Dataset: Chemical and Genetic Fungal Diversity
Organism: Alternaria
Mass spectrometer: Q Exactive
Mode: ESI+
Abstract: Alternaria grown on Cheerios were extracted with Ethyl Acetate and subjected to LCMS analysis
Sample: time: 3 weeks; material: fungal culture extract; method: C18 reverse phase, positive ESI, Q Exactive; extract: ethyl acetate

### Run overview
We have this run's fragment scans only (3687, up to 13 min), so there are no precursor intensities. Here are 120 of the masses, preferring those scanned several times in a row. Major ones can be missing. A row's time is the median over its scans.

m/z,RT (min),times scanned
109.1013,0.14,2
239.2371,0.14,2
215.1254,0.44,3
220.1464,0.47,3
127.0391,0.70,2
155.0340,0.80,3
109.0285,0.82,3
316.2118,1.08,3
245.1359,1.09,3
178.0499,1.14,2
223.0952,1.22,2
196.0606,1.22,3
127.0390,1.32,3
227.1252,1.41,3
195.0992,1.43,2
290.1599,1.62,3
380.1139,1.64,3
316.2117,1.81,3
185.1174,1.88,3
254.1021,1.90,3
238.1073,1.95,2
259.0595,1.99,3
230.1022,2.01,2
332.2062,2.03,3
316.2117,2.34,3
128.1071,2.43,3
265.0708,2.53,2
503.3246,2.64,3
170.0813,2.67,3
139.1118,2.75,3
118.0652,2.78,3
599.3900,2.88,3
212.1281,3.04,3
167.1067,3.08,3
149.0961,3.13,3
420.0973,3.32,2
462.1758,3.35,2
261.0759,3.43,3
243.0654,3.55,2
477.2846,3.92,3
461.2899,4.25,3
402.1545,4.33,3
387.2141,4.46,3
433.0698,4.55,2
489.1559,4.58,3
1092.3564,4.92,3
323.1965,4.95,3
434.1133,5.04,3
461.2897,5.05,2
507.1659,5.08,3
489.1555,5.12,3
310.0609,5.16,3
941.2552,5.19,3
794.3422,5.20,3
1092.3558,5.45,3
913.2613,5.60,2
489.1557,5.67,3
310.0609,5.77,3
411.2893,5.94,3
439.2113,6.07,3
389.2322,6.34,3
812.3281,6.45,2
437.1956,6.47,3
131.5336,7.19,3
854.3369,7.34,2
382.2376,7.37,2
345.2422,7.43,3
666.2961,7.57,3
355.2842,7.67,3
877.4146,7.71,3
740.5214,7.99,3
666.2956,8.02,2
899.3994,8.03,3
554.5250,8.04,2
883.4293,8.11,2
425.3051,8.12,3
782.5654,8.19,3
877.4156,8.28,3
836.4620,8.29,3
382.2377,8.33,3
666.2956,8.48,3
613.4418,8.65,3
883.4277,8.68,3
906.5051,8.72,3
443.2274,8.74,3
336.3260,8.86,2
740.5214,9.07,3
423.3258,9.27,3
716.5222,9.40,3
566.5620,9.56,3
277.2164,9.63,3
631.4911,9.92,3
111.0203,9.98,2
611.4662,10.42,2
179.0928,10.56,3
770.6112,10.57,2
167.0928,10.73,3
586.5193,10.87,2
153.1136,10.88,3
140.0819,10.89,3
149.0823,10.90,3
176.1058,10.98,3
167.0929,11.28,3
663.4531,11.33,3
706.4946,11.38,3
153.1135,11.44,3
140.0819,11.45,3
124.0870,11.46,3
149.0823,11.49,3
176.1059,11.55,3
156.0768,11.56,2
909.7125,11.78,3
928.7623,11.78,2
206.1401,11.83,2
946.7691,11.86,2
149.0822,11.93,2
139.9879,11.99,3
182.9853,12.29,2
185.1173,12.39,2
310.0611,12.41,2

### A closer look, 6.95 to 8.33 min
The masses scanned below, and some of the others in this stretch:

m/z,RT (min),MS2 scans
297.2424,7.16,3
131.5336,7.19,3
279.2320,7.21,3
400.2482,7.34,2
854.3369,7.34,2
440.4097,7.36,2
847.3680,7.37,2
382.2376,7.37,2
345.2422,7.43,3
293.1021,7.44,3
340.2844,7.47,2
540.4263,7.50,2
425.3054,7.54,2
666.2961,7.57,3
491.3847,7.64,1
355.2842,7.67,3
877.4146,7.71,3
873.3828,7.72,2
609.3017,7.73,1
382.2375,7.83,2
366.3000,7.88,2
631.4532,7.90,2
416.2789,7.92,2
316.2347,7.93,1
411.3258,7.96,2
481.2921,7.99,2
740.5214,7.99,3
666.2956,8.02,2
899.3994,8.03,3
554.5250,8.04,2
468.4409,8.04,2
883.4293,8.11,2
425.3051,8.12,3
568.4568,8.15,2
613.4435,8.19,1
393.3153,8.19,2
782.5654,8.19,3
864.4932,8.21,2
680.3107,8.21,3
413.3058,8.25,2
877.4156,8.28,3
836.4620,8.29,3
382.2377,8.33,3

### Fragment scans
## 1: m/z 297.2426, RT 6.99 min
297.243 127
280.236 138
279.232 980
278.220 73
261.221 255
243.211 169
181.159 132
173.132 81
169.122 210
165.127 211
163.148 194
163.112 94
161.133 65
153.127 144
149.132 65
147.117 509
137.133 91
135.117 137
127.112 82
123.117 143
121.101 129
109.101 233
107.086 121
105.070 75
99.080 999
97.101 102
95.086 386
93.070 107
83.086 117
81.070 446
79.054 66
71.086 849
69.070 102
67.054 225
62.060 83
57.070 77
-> The ion is C18H33O3+.

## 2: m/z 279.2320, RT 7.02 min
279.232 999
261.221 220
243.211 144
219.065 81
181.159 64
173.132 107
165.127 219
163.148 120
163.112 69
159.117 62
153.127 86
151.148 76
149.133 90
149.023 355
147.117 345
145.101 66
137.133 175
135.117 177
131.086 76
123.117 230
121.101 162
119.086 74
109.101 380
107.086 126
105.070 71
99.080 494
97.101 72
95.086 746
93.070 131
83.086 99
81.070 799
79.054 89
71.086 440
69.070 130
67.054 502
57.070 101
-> The ion is C18H31O2+. Class: Fatty Acyls.

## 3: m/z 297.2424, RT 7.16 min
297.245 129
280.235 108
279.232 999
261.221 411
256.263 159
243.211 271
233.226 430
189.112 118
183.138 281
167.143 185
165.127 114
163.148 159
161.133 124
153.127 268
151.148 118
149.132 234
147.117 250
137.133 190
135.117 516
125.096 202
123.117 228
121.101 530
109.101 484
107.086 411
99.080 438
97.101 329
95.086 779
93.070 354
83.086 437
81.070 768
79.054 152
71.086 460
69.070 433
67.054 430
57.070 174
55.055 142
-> The ion is C18H33O3+.

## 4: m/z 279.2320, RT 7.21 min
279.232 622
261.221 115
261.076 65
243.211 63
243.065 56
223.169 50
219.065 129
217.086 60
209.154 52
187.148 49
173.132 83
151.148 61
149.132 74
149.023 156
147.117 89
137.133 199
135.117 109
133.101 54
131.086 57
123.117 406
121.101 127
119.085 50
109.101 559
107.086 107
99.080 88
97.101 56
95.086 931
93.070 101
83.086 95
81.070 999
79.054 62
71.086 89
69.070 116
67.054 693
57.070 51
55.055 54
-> The ion is C18H31O2+. Class: Fatty Acyls.

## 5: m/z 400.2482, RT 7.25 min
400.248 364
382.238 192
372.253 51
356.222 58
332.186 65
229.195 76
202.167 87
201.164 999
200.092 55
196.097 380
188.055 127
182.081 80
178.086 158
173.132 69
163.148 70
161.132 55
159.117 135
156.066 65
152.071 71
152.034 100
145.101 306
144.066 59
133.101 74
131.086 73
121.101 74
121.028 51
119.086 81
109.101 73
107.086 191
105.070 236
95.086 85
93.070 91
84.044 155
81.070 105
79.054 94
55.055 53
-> Neutral formula C24H33NO4 ([M+H]+); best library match Altersetin, SMILES CC=CC=CC1C=CC2CC(C)CCC2C1(C)C(O)=C1C(=O)C(C(C)O)N=C1O. Ambiguous: CC=CC=CC1C=CC2CC(C)CCC2C1(C)C(=O)c1c(O)[nH]c(C(C)O)c1O fits too. Compound class: Pyrrolines.

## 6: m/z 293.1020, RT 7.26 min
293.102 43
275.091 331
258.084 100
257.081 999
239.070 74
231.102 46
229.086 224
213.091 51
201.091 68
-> Level 2: Altenuene | C15H16O6 | [M+H]+ | COc1cc(O)c2c(c1)C1=CC(O)C(O)CC1(C)OC2=O No standard was run, so an isomer is possible.

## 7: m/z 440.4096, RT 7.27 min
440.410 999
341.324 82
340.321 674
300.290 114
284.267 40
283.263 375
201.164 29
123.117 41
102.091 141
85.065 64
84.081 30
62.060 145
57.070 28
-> C27H54NO3+; most likely C27H53NO3 as [M+H]+. No structure assigned. Class: Fatty Acyls.
Possible structures for C27H53NO3 [M+H]+ (probability): CCCCCCCCCCCCCCCC(=O)OCCN1C(C)(C)CC(O)CC1(C)C (in silico) 0.20; something else 0.80

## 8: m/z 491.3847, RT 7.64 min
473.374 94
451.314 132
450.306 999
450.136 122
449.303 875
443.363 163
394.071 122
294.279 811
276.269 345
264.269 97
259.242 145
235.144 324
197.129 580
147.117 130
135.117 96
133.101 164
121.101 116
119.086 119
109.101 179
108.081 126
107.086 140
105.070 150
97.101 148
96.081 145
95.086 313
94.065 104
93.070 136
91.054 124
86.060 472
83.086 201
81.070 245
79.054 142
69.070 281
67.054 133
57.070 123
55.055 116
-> The ion is C29H51N2O4+.

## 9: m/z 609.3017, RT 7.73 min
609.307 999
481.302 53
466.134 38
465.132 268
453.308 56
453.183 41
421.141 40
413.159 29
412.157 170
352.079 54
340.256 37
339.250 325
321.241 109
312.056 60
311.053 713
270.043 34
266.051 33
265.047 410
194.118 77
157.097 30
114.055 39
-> C33H46NaO9+; most likely C33H46O9 as [M+Na]+. No structure assigned.

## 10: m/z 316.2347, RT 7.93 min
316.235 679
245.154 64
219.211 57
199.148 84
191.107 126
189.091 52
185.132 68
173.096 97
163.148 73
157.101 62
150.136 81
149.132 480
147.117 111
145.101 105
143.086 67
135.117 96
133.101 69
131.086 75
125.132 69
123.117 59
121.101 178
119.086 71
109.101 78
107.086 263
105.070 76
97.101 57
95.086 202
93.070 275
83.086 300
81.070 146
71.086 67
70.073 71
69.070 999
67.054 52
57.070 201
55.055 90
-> Fragments with one fitting formula: 149.132 C11H17+, 107.086 C8H11+, 93.070 C7H9+, 83.086 C6H11+, 69.070 C5H9+. No formula scored well. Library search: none.

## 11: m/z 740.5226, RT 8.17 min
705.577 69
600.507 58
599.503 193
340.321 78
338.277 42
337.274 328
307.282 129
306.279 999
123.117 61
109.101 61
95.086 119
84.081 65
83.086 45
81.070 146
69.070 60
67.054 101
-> Neutral losses: C2H8NO4P to 599.503. C41H75NO8P+; most likely C41H74NO8P as [M+H]+. No structure assigned. Class: Glycerophospholipids.

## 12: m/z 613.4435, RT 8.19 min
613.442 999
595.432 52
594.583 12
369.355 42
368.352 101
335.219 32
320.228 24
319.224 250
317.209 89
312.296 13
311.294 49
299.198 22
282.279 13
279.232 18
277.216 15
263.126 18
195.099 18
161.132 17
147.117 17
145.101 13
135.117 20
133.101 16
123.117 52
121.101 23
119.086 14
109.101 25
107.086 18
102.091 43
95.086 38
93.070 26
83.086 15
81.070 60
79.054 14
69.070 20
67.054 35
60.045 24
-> Neutral losses: H2O to 595.432. Tentative composition C36H62NaO6+. Another ion of the same compound would help confirm this.

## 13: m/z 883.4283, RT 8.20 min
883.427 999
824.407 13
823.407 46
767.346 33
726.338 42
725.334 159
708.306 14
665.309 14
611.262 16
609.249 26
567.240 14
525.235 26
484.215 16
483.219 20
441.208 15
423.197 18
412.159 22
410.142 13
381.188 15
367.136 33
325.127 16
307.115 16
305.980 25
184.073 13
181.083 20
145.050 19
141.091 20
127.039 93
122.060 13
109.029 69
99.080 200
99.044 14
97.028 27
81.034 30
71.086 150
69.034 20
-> Neutral losses: C2H4O2 to 823.407. C42H68NaO18+; most likely C42H68O18 as [M+Na]+. No structure assigned. A better scan would help confirm this.

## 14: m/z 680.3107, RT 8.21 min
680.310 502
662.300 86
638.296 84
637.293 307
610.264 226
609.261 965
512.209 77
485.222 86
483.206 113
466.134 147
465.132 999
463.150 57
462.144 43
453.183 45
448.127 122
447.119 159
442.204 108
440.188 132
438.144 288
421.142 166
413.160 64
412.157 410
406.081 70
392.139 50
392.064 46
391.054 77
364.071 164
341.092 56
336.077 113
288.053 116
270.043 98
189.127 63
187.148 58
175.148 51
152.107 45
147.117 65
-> Fragments with one fitting formula: 147.117 C11H15+. No formula scored well. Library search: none.

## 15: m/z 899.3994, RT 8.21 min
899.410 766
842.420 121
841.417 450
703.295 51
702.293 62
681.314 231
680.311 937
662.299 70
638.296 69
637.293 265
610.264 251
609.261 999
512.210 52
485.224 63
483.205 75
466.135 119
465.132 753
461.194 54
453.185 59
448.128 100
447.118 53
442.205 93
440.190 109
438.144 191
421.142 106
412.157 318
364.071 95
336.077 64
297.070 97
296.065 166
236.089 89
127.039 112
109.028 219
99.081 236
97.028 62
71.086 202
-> Fragments with one fitting formula: 127.039 C6H7O3+, 109.028 C6H5O2+, 99.081 C6H11O+, 97.028 C5H5O2+, 71.086 C5H11+. No formula scored well. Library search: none.

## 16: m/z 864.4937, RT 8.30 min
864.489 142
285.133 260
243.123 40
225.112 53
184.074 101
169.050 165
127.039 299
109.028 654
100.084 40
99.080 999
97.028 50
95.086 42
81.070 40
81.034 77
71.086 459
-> Fragments with one fitting formula: 169.050 C8H9O4+, 127.039 C6H7O3+, 109.028 C6H5O2+, 99.080 C6H11O+, 71.086 C5H11+. No formula scored well. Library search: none.

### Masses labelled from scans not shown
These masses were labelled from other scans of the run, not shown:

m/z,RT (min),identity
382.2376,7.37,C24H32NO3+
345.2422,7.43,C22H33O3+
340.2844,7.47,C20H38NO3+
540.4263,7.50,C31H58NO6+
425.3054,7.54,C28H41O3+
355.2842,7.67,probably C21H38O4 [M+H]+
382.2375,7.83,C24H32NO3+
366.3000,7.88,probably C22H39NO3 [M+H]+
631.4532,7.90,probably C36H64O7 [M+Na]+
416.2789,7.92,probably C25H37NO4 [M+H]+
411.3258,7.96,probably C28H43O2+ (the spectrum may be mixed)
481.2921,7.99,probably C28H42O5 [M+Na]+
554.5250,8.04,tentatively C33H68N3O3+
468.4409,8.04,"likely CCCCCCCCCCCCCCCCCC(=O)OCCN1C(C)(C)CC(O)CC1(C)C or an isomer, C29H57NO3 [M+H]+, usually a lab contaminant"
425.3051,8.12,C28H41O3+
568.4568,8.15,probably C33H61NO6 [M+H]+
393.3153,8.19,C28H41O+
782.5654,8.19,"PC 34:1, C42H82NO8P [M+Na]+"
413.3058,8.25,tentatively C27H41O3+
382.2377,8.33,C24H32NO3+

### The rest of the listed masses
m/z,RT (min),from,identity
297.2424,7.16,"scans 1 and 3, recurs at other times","C18H33O3+ (perhaps background, or a peak's tail)"
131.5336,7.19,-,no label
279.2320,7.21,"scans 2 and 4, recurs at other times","C18H31O2+ (perhaps background, or a peak's tail)"
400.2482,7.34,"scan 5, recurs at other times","putatively Altersetin or an isomer, C24H33NO4 [M+H]+ (perhaps background, or a peak's tail)"
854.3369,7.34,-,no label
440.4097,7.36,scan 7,probably C27H53NO3 [M+H]+
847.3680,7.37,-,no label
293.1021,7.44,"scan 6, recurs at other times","putatively Altenuene, C15H16O6 [M+H]+ (perhaps background, or a peak's tail)"
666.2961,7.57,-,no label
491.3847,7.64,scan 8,C29H51N2O4+
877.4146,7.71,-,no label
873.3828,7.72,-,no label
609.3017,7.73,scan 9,probably C33H46O9 [M+Na]+
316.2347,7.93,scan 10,no label
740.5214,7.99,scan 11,probably C41H74NO8P [M+H]+
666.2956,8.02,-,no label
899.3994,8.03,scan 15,no label
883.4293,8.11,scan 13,probably C42H68O18 [M+Na]+
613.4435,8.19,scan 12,tentatively C36H62NaO6+
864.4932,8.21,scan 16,no label
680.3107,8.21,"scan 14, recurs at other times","no label (perhaps background, or a peak's tail)"
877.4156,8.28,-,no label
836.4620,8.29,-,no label